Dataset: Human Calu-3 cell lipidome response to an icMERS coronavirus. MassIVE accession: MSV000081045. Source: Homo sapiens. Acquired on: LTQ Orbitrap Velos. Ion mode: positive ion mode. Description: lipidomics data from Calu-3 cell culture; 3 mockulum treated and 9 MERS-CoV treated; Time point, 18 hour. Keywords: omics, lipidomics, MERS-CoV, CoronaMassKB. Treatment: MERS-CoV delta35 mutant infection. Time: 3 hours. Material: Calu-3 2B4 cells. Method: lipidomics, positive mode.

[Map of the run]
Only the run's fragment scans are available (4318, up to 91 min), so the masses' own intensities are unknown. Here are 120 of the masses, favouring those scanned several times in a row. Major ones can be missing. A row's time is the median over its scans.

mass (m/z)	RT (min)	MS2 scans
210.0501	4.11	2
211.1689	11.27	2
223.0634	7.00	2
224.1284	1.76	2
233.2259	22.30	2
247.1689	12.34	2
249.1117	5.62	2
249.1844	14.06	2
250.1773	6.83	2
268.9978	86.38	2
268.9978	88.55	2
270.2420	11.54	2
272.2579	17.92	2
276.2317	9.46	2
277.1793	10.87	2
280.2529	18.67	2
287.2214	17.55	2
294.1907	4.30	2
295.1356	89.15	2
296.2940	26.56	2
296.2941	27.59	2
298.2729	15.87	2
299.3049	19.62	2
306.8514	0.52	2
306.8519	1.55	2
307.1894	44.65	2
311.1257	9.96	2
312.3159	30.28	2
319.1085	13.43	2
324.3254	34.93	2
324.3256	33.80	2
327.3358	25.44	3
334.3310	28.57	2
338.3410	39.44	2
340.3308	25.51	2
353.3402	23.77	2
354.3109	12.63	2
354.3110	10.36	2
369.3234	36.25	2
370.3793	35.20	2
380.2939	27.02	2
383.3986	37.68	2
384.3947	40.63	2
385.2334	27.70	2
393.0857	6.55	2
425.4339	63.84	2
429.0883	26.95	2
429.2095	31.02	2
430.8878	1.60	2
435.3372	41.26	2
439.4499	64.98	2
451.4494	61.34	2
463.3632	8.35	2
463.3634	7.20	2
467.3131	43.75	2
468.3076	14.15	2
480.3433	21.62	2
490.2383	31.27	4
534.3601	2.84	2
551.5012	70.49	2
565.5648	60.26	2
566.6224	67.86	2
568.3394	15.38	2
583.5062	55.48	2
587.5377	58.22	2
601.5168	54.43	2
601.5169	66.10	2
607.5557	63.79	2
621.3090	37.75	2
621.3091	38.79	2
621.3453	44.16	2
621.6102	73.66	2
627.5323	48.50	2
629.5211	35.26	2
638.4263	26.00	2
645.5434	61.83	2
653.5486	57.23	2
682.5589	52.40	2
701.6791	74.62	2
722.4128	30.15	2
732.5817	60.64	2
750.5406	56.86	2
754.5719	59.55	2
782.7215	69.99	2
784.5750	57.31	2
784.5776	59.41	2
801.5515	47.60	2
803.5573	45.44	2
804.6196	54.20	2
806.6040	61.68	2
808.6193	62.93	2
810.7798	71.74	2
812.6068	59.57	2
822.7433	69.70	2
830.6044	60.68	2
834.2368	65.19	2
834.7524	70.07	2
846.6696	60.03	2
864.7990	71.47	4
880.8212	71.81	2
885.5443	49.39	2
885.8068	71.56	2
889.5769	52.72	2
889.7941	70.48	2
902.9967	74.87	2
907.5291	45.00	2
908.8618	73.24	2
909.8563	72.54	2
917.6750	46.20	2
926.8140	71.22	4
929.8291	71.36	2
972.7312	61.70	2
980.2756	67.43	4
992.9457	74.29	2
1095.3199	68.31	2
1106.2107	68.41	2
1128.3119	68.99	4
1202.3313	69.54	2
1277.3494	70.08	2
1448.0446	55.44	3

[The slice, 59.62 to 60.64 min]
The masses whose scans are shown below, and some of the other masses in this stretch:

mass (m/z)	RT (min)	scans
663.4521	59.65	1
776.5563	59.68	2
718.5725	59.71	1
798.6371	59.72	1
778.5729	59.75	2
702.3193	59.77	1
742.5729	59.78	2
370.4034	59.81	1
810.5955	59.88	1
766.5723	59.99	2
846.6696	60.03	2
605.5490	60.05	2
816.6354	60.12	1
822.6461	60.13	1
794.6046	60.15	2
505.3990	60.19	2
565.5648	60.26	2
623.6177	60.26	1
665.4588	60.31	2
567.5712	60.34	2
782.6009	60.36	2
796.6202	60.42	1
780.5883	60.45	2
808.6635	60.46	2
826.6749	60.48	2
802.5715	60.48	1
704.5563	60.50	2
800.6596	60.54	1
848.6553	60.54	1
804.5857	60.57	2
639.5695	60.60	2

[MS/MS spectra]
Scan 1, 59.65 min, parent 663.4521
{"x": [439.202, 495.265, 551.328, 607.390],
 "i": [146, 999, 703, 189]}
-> [M+H]+ of C42H63O4P; probably Tris(2,4-di-tert-butylphenyl)phosphate, CC(C)(C)c1ccc(OP(=O)(Oc2ccc(C(C)(C)C)cc2C(C)(C)C)Oc2ccc(C(C)(C)C)cc2C(C)(C)C)c(C(C)(C)C)c1 or a near isomer. (p = 0.75). Class: Organic phosphoric acids and derivatives.
Ranked candidates for C42H63O4P [M+H]+: 0.40 Tris(2,4-di-tert-butylphenyl)phosphate, CC(C)(C)c1ccc(OP(=O)(Oc2ccc(C(C)(C)C)cc2C(C)(C)C)Oc2ccc(C(C)(C)C)cc2C(C)(C)C)c(C(C)(C)C)c1 | 0.04 tris(3,5-ditert-butylphenyl) phosphate, CC(C)(C)c1cc(OP(=O)(Oc2cc(C(C)(C)C)cc(C(C)(C)C)c2)Oc2cc(C(C)(C)C)cc(C(C)(C)C)c2)cc(C(C)(C)C)c1 | 0.56 something else
Assigned peaks: m/z 607.390 C38H56O4P+ | m/z 551.328 C34H48O4P+ | m/z 495.265 C30H40O4P+ | m/z 439.202 C26H32O4P+

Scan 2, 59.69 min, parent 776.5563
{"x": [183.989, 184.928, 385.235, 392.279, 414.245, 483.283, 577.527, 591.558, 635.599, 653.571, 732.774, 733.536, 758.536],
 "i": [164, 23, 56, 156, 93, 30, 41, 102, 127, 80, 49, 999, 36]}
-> Tentative composition C45H79NO7P+. This scan alone may not settle the call.

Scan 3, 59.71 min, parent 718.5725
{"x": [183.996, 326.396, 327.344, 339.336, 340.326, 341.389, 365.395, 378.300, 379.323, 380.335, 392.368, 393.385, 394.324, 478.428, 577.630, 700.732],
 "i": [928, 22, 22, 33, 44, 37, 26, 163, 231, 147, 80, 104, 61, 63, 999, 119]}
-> Ion formula C40H81NO7P+; adduct and structure open. This scan alone may not settle the call.

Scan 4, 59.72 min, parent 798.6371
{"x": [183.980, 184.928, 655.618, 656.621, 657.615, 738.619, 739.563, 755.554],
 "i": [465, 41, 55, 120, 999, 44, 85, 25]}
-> Tentative composition C46H89NO7P+. This scan alone may not settle the call. (p = 0.55).
Assigned peaks: m/z 739.563 C43H80O7P+ | m/z 657.615 C44H81O3+

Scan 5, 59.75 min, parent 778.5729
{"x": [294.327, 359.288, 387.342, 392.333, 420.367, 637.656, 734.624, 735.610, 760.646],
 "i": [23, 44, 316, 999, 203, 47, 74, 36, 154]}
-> Ion formula C45H81NO7P+; adduct and structure open. This scan alone may not settle the call.

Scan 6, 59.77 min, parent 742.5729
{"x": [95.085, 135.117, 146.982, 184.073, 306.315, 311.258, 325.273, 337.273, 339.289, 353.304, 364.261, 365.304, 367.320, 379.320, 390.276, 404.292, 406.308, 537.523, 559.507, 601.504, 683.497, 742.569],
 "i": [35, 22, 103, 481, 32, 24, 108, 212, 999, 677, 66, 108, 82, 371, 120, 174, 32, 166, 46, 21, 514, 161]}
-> Tentative composition C42H81NO7P+.
Assigned peaks: m/z 742.569 precursor | m/z 559.507 C37H67O3+ | m/z 537.523 C35H69O3+ | m/z 404.292 C21H43NO4P+ | m/z 390.276 C20H41NO4P+ | m/z 379.320 C24H43O3+ | m/z 367.320 C23H43O3+ | m/z 365.304 C23H41O3+ | m/z 364.261 C18H39NO4P+ | m/z 353.304 C22H41O3+ | m/z 339.289 C21H39O3+ | m/z 337.273 C21H37O3+ | m/z 325.273 C20H37O3+ | m/z 184.073 C5H15NO4P+

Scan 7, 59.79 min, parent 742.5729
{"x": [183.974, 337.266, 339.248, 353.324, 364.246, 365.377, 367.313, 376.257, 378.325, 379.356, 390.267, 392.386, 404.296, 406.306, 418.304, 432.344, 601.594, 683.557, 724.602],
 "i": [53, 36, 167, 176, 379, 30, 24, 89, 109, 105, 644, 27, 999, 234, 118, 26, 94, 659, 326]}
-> Tentative composition C42H81NO7P+.

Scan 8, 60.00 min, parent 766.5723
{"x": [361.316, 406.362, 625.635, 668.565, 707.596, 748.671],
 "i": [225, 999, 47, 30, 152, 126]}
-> Ion formula C44H81NO7P+; adduct and structure open. This scan alone may not settle the call.

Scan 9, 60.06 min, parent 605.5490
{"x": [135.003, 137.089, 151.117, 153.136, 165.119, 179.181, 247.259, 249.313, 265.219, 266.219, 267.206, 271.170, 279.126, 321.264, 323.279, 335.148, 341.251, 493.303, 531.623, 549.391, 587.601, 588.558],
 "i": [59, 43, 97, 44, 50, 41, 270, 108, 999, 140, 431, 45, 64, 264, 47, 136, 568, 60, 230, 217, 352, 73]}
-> Tentative composition C39H73O4+.

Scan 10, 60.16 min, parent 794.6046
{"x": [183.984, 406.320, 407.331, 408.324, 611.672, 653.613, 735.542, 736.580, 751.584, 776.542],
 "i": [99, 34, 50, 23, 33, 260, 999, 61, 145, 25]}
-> Ion formula C46H85NO7P+; adduct and structure open. This scan alone may not settle the call. Some main peaks are unassigned, so the spectrum may be mixed.

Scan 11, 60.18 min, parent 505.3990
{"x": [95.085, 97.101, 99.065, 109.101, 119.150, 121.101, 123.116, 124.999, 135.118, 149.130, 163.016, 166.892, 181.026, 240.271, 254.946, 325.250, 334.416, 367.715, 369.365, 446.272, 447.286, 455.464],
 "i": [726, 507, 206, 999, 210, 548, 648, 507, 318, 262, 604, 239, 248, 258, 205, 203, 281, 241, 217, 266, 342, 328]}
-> Tentative composition C30H53N2O4+. This scan alone may not settle the call.

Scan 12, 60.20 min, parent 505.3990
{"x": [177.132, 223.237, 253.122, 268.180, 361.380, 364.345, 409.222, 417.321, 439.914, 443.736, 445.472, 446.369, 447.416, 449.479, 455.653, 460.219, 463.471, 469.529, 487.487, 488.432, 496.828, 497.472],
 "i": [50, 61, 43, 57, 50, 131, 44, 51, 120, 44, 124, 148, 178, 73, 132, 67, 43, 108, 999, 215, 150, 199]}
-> Tentative composition C30H53N2O4+. This scan alone may not settle the call.

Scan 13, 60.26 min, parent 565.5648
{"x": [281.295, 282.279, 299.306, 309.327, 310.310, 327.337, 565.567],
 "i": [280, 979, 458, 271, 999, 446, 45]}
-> [M+H]+ of C36H72N2O2; probably N-[2-(hexadecanoylamino)ethyl]octadecanamide, CCCCCCCCCCCCCCCCCC(=O)NCCNC(=O)CCCCCCCCCCCCCCC or a near isomer. (p = 0.73). Class: Fatty Acyls.
Assigned peaks: m/z 565.567 precursor | m/z 327.337 C20H43N2O+ | m/z 310.310 C20H40NO+ | m/z 309.327 C20H41N2+ | m/z 299.306 C18H39N2O+ | m/z 282.279 C18H36NO+ | m/z 281.295 C18H37N2+

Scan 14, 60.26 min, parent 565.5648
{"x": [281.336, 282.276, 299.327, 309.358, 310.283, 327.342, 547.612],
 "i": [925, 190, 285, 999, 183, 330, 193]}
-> Ion formula C36H73N2O2+; adduct and structure open. This scan alone may not settle the call. Some main peaks are unassigned, so the spectrum may be mixed.

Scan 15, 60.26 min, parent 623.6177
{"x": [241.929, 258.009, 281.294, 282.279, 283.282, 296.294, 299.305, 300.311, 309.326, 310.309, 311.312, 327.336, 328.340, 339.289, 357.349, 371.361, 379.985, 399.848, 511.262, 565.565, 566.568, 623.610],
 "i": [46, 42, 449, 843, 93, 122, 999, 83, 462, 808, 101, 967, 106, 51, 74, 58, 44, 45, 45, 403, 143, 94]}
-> Tentative composition C38H79N4O2+. This scan alone may not settle the call. (p = 0.70).
Ranked candidates for C38H78N4O2 [M+H]+: 0.27 CCCCCCCCCCCCCCCC(=O)NCCNCCNCCNC(=O)CCCCCCCCCCCCCCC | 0.73 something else
Assigned peaks: m/z 565.565 C36H73N2O2+ | m/z 371.361 C22H47N2O2+ | m/z 327.336 C20H43N2O+ | m/z 310.309 C20H40NO+ | m/z 309.326 C20H41N2+ | m/z 299.305 C18H39N2O+ | m/z 296.294 C19H38NO+ | m/z 282.279 C18H36NO+ | m/z 281.294 C18H37N2+

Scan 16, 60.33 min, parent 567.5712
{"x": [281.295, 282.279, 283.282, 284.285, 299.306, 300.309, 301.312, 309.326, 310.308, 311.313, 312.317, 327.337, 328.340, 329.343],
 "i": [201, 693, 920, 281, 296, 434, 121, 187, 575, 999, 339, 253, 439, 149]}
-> Ion formula C36H73N2O2+; adduct and structure open. What was isolated is the M+2 isotope of that ion.

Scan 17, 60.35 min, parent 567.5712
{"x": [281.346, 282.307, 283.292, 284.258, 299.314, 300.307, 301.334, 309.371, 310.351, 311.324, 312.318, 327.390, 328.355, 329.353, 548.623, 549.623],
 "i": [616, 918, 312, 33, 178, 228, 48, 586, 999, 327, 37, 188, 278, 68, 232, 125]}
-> Tentative composition C36H73N2O2+. What was isolated is the M+2 isotope of that ion.

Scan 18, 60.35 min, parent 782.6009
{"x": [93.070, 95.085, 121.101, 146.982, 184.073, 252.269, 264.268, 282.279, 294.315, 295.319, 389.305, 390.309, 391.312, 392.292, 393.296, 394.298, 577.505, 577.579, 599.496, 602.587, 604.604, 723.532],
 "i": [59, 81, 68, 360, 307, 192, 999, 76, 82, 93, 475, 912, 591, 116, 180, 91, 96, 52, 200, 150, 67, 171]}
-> Tentatively the lipid PE 40:2 (C45H86NO8P, [M+H-H2O]+). This scan alone may not settle the call. (p = 0.61).
Assigned peaks: m/z 723.532 C42H76O7P+ | m/z 604.604 C40H78NO2+ | m/z 602.587 C40H76NO2+ | m/z 392.292 C20H43NO4P+ | m/z 389.305 C25H41O3+ | m/z 294.315 C20H40N+ | m/z 282.279 C18H36NO+ | m/z 264.268 C18H34N+ | m/z 252.269 C17H34N+ | m/z 184.073 C5H15NO4P+ | m/z 121.101 C9H13+ | m/z 95.085 C7H11+ | m/z 93.070 C7H9+

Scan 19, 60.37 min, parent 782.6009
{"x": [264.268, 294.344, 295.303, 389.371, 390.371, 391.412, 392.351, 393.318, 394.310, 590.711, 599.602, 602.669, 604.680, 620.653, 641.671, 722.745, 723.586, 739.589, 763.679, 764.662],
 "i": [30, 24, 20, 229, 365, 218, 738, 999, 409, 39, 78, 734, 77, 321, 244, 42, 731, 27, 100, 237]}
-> Tentative composition C45H85NO7P+. This scan alone may not settle the call.

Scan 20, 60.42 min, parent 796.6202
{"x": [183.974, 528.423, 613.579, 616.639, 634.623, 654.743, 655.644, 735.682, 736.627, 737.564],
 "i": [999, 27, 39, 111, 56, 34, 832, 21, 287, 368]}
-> Tentative composition C44H88NNaO7P+. This scan alone may not settle the call. (p = 0.51).
Assigned peaks: m/z 616.639 C42H82NO+

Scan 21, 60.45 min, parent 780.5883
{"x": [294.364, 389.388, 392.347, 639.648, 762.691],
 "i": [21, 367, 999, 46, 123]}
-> Tentative composition C45H83NO7P+. This scan alone may not settle the call.

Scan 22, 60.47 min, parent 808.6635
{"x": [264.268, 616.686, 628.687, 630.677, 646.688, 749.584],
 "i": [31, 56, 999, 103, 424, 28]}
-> Ion formula C48H90NO8+; adduct and structure open. (p = 0.95) Class: Sphingolipids. This scan alone may not settle the call.

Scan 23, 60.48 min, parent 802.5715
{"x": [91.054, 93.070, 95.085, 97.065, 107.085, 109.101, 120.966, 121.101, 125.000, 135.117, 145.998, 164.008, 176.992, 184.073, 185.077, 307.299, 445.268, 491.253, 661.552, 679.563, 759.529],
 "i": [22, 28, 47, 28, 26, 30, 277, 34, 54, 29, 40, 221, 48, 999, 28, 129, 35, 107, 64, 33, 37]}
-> Tentative composition C45H82NNaO7P+. (p = 0.88). Class: Glycerophospholipids.
Assigned peaks: m/z 491.253 C25H41NaO6P+ | m/z 307.299 C21H39O+ | m/z 176.992 C3H7NaO5P+ | m/z 164.008 C2H8NNaO4P+ | m/z 145.998 C2H6NNaO3P+ | m/z 95.085 C7H11+

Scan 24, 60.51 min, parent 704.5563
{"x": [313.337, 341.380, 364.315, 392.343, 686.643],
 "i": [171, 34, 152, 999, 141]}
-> Tentative composition C39H79NO7P+. This scan alone may not settle the call.

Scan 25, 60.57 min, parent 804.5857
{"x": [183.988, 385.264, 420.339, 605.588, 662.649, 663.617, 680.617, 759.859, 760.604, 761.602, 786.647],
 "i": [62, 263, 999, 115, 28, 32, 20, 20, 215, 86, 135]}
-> Ion formula C47H83NO7P+; adduct and structure open. (p = 0.97) Class: Glycerophospholipids. This scan alone may not settle the call.

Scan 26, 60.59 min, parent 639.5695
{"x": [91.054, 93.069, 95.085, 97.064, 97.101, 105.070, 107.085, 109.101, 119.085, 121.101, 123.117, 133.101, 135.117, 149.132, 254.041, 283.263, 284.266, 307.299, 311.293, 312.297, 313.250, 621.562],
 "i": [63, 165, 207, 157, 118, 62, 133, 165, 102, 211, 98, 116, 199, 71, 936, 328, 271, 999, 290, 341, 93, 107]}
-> Tentative composition C43H75O3+.
Assigned peaks: m/z 311.293 C20H39O2+ | m/z 307.299 C21H39O+ | m/z 283.263 C18H35O2+ | m/z 149.132 C11H17+ | m/z 135.117 C10H15+ | m/z 133.101 C10H13+ | m/z 123.117 C9H15+ | m/z 121.101 C9H13+ | m/z 119.085 C9H11+ | m/z 109.101 C8H13+ | m/z 107.085 C8H11+ | m/z 105.070 C8H9+ | m/z 97.101 C7H13+ | m/z 97.064 C6H9O+ | m/z 95.085 C7H11+ | m/z 93.069 C7H9+ | m/z 91.054 C7H7+

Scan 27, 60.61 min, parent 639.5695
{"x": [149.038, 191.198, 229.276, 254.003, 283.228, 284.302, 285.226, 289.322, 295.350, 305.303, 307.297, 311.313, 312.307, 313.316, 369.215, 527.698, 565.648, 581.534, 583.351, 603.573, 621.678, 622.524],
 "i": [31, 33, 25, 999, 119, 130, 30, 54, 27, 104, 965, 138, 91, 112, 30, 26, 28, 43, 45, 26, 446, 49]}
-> Tentative composition C43H75O3+. This scan alone may not settle the call. Some main peaks are unassigned, so the spectrum may be mixed.

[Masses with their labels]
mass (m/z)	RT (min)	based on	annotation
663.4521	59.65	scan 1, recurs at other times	likely Tris(2,4-di-tert-butylphenyl)phosphate or an isomer, C42H63O4P [M+H]+, usually a lab contaminant (perhaps background, or a peak's tail)
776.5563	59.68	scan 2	tentatively C45H79NO7P+
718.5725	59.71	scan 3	probably C40H81NO7P+
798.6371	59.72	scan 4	tentatively C46H89NO7P+
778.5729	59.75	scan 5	probably C45H81NO7P+
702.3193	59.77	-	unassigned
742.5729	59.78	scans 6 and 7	tentatively C42H81NO7P+
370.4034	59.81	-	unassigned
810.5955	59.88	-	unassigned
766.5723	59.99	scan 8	probably C44H81NO7P+
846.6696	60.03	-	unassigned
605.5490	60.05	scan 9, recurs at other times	tentatively C39H73O4+ (perhaps background, or a peak's tail)
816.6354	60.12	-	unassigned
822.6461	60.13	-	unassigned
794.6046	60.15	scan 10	probably C46H85NO7P+ (the spectrum may be mixed)
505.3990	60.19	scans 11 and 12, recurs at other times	tentatively C30H53N2O4+ (perhaps background, or a peak's tail)
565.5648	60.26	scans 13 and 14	likely N-[2-(hexadecanoylamino)ethyl]octadecanamide or an isomer, C36H72N2O2 [M+H]+, usually a lab contaminant
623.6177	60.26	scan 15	tentatively C38H79N4O2+
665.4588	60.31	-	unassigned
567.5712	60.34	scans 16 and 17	perhaps an isotope peak of C36H73N2O2+
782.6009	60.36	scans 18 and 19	tentatively PE 40:2, C45H86NO8P [M+H-H2O]+
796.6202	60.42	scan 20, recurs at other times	tentatively C44H88NNaO7P+ (perhaps background, or a peak's tail)
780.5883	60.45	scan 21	tentatively C45H83NO7P+
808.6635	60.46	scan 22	probably C48H90NO8+
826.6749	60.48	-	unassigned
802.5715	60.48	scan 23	tentatively C45H82NNaO7P+
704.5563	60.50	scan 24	tentatively C39H79NO7P+
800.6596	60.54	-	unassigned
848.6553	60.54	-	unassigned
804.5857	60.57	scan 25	probably C47H83NO7P+
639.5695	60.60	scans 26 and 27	tentatively C43H75O3+